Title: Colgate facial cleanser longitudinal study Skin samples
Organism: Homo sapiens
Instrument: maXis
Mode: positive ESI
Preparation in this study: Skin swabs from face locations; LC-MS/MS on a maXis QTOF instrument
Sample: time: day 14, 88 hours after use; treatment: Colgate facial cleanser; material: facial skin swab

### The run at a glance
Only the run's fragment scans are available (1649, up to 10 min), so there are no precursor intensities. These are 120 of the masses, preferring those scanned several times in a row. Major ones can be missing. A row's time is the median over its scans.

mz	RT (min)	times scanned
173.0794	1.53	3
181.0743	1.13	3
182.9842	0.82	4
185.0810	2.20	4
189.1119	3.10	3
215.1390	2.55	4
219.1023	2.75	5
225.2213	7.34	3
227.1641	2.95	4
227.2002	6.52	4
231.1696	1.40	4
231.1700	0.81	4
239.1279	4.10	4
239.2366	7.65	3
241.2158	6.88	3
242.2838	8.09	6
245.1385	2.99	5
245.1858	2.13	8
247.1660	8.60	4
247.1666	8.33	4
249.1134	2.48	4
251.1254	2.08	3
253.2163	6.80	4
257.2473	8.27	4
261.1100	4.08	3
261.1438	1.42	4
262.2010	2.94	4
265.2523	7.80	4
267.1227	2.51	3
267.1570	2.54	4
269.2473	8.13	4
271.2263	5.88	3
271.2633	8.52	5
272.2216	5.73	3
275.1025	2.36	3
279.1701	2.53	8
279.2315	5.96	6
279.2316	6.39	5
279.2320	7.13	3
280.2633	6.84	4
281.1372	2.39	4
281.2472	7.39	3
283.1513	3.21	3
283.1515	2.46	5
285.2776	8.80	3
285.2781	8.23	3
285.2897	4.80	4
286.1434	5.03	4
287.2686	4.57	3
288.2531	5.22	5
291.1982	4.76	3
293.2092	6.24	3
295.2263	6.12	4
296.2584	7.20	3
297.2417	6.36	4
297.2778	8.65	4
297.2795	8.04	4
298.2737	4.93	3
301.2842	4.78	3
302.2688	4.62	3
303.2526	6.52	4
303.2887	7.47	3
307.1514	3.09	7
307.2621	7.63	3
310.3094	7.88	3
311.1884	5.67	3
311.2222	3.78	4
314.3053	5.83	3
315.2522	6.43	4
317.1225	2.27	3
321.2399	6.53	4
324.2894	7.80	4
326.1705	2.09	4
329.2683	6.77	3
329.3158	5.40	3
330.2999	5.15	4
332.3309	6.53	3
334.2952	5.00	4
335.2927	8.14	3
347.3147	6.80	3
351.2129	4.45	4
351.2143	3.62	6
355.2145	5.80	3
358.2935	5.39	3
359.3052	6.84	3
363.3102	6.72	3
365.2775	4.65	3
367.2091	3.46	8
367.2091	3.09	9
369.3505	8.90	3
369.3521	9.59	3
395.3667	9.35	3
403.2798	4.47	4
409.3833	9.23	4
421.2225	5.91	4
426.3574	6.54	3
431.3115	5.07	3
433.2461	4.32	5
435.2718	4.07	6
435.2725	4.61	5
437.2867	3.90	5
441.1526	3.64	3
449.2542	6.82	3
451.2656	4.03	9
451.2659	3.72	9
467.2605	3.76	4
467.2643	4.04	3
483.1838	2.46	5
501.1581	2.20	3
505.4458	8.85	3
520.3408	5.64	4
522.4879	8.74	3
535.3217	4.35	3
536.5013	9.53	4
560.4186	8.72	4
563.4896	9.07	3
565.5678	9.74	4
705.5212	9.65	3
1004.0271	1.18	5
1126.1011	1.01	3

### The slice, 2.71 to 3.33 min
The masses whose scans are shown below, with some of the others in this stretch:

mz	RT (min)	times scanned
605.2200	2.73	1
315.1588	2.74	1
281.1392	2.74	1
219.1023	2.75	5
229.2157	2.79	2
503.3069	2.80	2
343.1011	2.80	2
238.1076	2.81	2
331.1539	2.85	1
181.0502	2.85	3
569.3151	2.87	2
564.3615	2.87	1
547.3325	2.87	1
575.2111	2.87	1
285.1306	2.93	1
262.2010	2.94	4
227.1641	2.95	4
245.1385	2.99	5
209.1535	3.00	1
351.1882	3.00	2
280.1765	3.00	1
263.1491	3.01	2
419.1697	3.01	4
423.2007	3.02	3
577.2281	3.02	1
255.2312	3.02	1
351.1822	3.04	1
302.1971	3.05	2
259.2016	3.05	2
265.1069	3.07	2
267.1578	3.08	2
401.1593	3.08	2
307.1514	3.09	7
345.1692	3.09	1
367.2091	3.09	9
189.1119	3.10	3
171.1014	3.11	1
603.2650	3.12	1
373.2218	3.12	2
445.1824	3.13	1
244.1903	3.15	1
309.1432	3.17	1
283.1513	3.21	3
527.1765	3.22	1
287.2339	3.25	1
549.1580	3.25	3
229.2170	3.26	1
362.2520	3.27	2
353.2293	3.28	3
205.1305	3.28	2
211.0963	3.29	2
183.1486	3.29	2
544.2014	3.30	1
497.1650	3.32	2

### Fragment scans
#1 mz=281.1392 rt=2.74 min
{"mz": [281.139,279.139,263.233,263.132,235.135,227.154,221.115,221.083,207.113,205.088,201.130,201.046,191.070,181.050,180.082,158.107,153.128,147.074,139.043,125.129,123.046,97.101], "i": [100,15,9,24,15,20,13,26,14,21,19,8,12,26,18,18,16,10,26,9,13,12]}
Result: Best ion formula, uncertain: C15H21O5+. This scan alone may not settle the call.

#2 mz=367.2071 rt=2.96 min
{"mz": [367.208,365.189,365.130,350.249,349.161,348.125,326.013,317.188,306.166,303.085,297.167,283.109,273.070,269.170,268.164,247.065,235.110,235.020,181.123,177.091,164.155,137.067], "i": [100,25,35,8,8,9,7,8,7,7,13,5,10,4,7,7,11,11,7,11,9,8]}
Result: Best ion formula, uncertain: C18H32NaO6+. This scan alone may not settle the call.

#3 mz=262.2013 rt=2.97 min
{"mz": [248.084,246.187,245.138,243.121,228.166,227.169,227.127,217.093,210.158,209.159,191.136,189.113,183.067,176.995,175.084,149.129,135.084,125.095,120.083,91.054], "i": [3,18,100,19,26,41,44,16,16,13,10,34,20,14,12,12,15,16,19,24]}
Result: Best ion formula, uncertain: C13H28NO4+. This scan alone may not settle the call. Some main peaks are unassigned, so the spectrum may be mixed.

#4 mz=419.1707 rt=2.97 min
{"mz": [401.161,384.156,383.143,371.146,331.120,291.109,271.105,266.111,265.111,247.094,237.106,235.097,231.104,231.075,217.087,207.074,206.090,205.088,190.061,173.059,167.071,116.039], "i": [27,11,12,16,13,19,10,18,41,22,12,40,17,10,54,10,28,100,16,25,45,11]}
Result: Best ion formula, uncertain: C22H27O8+. (p = 0.90).
Assigned peaks: 167.071: C9H11O3+; 173.059: C11H9O2+; 217.087: C13H13O3+; 235.097: C13H15O4+; 247.094: C14H15O4+; 291.109: C12H19O8+; 331.120: C18H19O6+ loss of C4H8O2; 371.146: C21H23O6+ loss of CH4O2; 401.161: C22H25O7+ loss of H2O

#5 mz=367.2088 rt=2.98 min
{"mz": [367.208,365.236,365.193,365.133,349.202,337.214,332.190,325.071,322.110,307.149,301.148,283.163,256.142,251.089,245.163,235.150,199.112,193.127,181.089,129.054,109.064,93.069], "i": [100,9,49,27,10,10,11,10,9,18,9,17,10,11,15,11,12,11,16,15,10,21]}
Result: Best ion formula, uncertain: C18H32NaO6+. This scan alone may not settle the call.

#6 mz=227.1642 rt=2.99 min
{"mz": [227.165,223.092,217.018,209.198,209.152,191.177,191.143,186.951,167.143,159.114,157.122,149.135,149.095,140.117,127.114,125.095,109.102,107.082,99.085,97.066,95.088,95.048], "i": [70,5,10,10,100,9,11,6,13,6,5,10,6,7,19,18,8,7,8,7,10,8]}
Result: Likely formula C13H22O3 ([M+H]+, ion C13H23O3+). (p = 0.79).
Assigned peaks: 95.048: C6H7O+; 97.066: C6H9O+; 109.102: C8H13+; 125.095: C8H13O+; 157.122: C9H17O2+ loss of C4H6O; 167.143: C11H19O+ loss of C2H4O2; 191.143: C13H19O+ loss of 2 H2O; 209.152: C13H21O2+ loss of H2O; 227.165: C13H23O3+ precursor

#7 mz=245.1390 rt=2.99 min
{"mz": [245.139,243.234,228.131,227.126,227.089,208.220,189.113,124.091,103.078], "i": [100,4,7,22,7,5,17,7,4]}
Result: Likely formula C12H20O5 ([M+H]+, ion C12H21O5+). This scan alone may not settle the call. (p = 0.74).
Candidates for C12H20O5 [M+H]+, with the chance of each: 0.10 6-Oxododecanedioic acid, O=C(O)CCCCCC(=O)CCCCC(=O)O; 0.90 something else
Assigned peaks: 189.113: C9H17O4+ loss of C3H4O; 227.126: C12H19O4+ loss of H2O; 245.139: C12H21O5+ precursor

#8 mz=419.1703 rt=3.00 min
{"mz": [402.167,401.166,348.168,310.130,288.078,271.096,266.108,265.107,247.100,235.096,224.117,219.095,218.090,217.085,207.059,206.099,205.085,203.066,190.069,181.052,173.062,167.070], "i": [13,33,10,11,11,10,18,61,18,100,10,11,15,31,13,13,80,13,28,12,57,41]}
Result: Tentatively syringaresinol, COc1cc(C2OCC3C(c4cc(OC)c(O)c(OC)c4)OCC23)cc(OC)c1O (C22H26O8, [M+H]+). (p = 0.58).
Candidates for C22H26O8 [M+H]+, with the chance of each: 0.58 syringaresinol, COc1cc(C2OCC3C(c4cc(OC)c(O)c(OC)c4)OCC23)cc(OC)c1O; 0.42 something else
Assigned peaks: 167.070: C9H11O3+; 205.085: C12H13O3+; 217.085: C13H13O3+; 235.096: C13H15O4+; 265.107: C14H17O5+; 271.096: C16H15O4+

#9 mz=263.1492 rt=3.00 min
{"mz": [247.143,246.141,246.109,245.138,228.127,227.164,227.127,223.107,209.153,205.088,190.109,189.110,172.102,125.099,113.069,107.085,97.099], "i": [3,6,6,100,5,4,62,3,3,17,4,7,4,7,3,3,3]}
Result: Likely formula C12H22O6 ([M+H]+, ion C12H23O6+). This scan alone may not settle the call. (p = 0.91).
Assigned peaks: 227.127: C12H19O4+ loss of 2 H2O; 245.138: C12H21O5+ loss of H2O

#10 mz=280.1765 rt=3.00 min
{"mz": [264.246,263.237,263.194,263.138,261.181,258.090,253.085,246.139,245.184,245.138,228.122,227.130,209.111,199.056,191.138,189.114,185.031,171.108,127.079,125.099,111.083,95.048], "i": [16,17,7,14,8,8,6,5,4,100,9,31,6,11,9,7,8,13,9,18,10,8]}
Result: Comes out with scan 9, and the two masses fit one molecule, C12H22O6, as [M+H]+ there and [M+NH4]+ here. A weak lead: MG 9:1;O2, C12H22O6, [M+NH4]+.

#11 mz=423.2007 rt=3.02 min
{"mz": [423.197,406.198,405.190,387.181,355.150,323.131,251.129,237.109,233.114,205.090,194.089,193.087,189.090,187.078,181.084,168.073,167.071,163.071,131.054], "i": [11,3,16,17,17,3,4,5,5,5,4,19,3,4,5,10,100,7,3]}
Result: Tentatively 5,5'-Dimethoxysecoisolariciresinol, COc1cc(CC(CO)C(CO)Cc2cc(OC)c(O)c(OC)c2)cc(OC)c1O (C22H30O8, [M+H]+). (p = 0.56). Likely class: Dibenzylbutane lignans.
Candidates for C22H30O8 [M+H]+, with the chance of each: 0.56 5,5'-Dimethoxysecoisolariciresinol, COc1cc(CC(CO)C(CO)Cc2cc(OC)c(O)c(OC)c2)cc(OC)c1O; 0.44 something else
Assigned peaks: 167.071: C9H11O3+; 193.087: C11H13O3+; 251.129: C14H19O4+; 387.181: C22H27O6+ loss of 2 H2O; 405.190: C22H29O7+ loss of H2O; 423.197: C22H31O8+ precursor

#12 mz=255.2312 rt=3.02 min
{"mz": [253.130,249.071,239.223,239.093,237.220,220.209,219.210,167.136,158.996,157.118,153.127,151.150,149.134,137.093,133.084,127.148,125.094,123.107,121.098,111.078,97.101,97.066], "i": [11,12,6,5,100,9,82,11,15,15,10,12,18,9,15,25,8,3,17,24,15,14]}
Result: Likely formula C16H30O2 ([M+H]+, ion C16H31O2+). (p = 0.90).
Assigned peaks: 97.101: C7H13+; 127.148: C9H19+; 153.127: C10H17O+; 219.210: C16H27+ loss of 2 H2O; 237.220: C16H29O+ loss of H2O

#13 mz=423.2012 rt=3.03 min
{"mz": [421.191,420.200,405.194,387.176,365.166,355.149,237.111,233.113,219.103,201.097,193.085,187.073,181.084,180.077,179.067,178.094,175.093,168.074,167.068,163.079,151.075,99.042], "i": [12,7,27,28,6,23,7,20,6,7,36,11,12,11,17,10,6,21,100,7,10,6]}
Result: Composition C22H31O8+; not identified further. This scan alone may not settle the call. Some main peaks are unassigned, so the spectrum may be mixed.

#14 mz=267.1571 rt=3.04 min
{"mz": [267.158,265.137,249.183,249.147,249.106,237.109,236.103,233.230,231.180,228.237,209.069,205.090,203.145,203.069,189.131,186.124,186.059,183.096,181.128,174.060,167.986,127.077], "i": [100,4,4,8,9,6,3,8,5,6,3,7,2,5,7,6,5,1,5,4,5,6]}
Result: Composition C15H23O4+; not identified further. This scan alone may not settle the call.

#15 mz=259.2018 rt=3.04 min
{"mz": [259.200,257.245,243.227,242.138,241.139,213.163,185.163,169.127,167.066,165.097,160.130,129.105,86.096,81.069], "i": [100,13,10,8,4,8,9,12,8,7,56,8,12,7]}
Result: Composition C13H27N2O3+; not identified further. This scan alone may not settle the call.

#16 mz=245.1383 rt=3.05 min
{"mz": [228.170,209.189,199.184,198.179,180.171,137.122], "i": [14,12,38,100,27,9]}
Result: Comes out with scan 10, and together they fit one molecule, C12H22O6, as [M+NH4]+ there and [M+H-H2O]+ here. The ion is then C12H21O5+.

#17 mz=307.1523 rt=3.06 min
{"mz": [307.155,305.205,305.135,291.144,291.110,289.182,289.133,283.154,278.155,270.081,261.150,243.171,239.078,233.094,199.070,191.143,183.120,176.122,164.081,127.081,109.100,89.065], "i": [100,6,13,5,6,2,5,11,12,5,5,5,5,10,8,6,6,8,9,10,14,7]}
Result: Best ion formula, uncertain: C17H23O5+. This scan alone may not settle the call.

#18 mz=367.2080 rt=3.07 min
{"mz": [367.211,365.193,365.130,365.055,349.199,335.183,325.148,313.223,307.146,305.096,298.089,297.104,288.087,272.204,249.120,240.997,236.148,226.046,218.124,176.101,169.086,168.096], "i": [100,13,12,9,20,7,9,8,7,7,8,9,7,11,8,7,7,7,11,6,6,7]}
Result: Best ion formula, uncertain: C18H32NaO6+. This scan alone may not settle the call.

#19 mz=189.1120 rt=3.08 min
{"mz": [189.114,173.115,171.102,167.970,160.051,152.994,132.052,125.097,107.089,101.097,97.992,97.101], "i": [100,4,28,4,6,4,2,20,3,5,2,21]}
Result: Tentatively Azelaic acid, O=C(O)CCCCCCCC(=O)O (C9H16O4, [M+H]+). (p = 0.67).
Candidates for C9H16O4 [M+H]+, with the chance of each: 0.67 Azelaic acid, O=C(O)CCCCCCCC(=O)O; 0.33 something else
Assigned peaks: 97.101: C7H13+ loss of C2H4O4; 101.097: C6H13O+ loss of C3H4O3; 125.097: C8H13O+ loss of CH2O2 + H2O; 171.102: C9H15O3+ loss of H2O; 189.114: C9H17O4+ precursor

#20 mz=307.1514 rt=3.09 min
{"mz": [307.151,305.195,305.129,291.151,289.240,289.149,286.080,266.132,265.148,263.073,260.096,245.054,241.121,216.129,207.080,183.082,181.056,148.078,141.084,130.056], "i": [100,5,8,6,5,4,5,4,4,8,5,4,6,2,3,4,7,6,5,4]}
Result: Best ion formula, uncertain: C15H24NaO5+. This scan alone may not settle the call.

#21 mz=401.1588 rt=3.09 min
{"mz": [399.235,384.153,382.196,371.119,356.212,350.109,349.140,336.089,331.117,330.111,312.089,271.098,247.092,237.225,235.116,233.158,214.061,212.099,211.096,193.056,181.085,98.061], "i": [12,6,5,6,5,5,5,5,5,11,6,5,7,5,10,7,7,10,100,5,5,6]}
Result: Best ion formula, uncertain: C22H25O7+. (p = 0.87).
Assigned peaks: 181.085: C10H13O3+; 211.096: C11H15O4+; 235.116: C10H19O6+; 271.098: C16H15O4+

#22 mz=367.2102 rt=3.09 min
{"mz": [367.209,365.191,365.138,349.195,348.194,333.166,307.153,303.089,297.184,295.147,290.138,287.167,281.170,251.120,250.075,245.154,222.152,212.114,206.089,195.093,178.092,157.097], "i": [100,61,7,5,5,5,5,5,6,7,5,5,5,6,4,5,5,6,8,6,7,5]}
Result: Best ion formula, uncertain: C18H32NaO6+. This scan alone may not settle the call.

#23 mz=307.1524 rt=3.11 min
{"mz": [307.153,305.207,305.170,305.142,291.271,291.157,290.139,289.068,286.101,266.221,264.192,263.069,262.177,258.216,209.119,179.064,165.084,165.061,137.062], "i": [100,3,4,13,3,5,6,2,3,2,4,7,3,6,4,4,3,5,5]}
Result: Best ion formula, uncertain: C15H24NaO5+. This scan alone may not settle the call.

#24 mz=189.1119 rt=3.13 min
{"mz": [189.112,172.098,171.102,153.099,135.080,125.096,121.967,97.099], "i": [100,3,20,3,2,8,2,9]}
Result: Tentatively Azelaic acid, O=C(O)CCCCCCCC(=O)O (C9H16O4, [M+H]+). (p = 0.67).
Candidates for C9H16O4 [M+H]+, with the chance of each: 0.67 Azelaic acid, O=C(O)CCCCCCCC(=O)O; 0.33 something else
Assigned peaks: 125.096: C8H13O+ loss of CH2O2 + H2O; 135.080: C9H11O+ loss of 3 H2O; 171.102: C9H15O3+ loss of H2O; 189.112: C9H17O4+ precursor

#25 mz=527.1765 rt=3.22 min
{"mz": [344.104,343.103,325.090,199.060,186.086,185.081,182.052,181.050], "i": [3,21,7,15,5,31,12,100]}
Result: [M+H]+ of C24H30O13; a weak lead is COc1cc(C(=O)OCC2OC(Oc3cc(OC)c(OC)c(OC)c3)C(O)C(O)C2O)cc(OC)c1O or something close to it. (p = 0.53). Likely class: Tannins.
Candidates for C24H30O13 [M+H]+, with the chance of each: 0.12 COc1cc(C(=O)OCC2OC(Oc3cc(OC)c(OC)c(OC)c3)C(O)C(O)C2O)cc(OC)c1O; 0.04 COc1cc(OC)c(OC2OC(COC(=O)c3cc(OC)c(O)c(OC)c3)C(O)C(O)C2O)c(OC)c1 (in silico); 0.84 something else
Assigned peaks: 181.050: C9H9O4+; 185.081: C9H13O4+; 199.060: C9H11O5+; 325.090: C15H17O8+; 343.103: C15H19O9+

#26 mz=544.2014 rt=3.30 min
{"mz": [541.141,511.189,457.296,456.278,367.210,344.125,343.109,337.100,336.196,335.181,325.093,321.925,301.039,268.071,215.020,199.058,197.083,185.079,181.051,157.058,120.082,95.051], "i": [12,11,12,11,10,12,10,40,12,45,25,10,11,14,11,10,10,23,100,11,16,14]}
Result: Elutes with scan 25, and the two masses fit one molecule, C24H30O13, as [M+H]+ there and [M+NH4]+ here. So this ion is probably C24H34NO13+.
Assigned peaks: 181.051: C9H9O4+; 185.079: C9H13O4+; 215.020: C8H7O7+; 301.039: C8H13O12+; 325.093: C15H17O8+; 336.196: C22H26NO2+; 367.210: C20H31O6+

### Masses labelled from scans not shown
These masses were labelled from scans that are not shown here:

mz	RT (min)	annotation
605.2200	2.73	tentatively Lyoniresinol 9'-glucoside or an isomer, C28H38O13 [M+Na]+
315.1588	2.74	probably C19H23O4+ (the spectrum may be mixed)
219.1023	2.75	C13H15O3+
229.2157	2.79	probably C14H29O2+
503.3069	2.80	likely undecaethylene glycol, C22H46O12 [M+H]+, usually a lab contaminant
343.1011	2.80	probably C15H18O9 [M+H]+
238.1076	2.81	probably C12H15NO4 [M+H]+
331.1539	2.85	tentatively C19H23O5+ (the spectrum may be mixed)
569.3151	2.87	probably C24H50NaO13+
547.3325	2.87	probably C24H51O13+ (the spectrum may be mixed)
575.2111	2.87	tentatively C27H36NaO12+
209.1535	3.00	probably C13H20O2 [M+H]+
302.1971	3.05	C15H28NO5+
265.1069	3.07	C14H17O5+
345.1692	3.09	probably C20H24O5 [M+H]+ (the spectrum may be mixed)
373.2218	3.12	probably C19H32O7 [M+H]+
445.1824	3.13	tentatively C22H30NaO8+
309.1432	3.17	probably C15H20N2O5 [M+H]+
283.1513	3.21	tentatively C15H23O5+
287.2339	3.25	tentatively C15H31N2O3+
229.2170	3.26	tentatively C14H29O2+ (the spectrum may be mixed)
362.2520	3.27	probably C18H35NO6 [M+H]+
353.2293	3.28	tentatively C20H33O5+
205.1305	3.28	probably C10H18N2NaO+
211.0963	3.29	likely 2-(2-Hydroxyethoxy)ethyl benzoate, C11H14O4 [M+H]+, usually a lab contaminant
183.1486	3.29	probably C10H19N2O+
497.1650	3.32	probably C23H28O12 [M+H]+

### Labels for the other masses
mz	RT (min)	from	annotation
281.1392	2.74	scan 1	tentatively C15H21O5+
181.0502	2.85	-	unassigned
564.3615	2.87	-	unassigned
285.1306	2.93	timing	probably [M+Na]+ of the molecule that gives 280.1765 (tentatively MG 9:1;O2)
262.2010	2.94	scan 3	tentatively C13H28NO4+ (the spectrum may be mixed)
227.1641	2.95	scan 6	probably C13H22O3 [M+H]+
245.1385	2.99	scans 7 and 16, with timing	probably [M+H-H2O]+ of the molecule that gives 280.1765 (tentatively MG 9:1;O2)
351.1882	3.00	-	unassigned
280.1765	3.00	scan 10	tentatively MG 9:1;O2, C12H22O6 [M+NH4]+
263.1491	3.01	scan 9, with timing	probably [M+H]+ of the molecule that gives 280.1765 (tentatively MG 9:1;O2)
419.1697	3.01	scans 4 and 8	tentatively syringaresinol, C22H26O8 [M+H]+
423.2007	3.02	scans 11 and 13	tentatively 5,5'-Dimethoxysecoisolariciresinol, C22H30O8 [M+H]+
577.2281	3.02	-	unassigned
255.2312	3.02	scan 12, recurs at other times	probably C16H30O2 [M+H]+ (perhaps background, or a peak's tail)
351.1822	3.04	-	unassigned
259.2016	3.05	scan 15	probably C13H27N2O3+
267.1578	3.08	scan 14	probably C15H23O4+
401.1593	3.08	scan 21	tentatively C22H25O7+
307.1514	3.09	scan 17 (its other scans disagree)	tentatively C17H23O5+
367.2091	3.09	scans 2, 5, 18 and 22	tentatively C18H32NaO6+
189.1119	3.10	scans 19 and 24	tentatively Azelaic acid, C9H16O4 [M+H]+
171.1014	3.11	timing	probably [M+H-H2O]+ of the molecule that gives 189.1119 (tentatively Azelaic acid)
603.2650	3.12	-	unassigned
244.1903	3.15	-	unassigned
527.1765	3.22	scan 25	tentatively COc1cc(C(=O)OCC2OC(Oc3cc(OC)c(OC)c(OC)c3)C(O)C(O)C2O)cc(OC)c1O or an isomer, C24H30O13 [M+H]+
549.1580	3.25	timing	probably [M+Na]+ of the molecule that gives 527.1765 (C24H30O13)
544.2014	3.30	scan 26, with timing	probably [M+NH4]+ of the molecule that gives 527.1765 (C24H30O13)

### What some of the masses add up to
- At 3.00 min, 4 masses probably come from one molecule, tentatively MG 9:1;O2 (C12H22O6): 280.1765 [M+NH4]+, 263.1491 [M+H]+, 285.1306 [M+Na]+ and 245.1385 [M+H-H2O]+.
- At 3.10 min, 2 masses probably come from one molecule, tentatively Azelaic acid (C9H16O4): 189.1119 [M+H]+ and 171.1014 [M+H-H2O]+.
- At 3.22 min, 3 masses probably come from one molecule, tentatively COc1cc(C(=O)OCC2OC(Oc3cc(OC)c(OC)c(OC)c3)C(O)C(O)C2O)cc(OC)c1O or an isomer (C24H30O13): 527.1765 [M+H]+, 549.1580 [M+Na]+ and 544.2014 [M+NH4]+.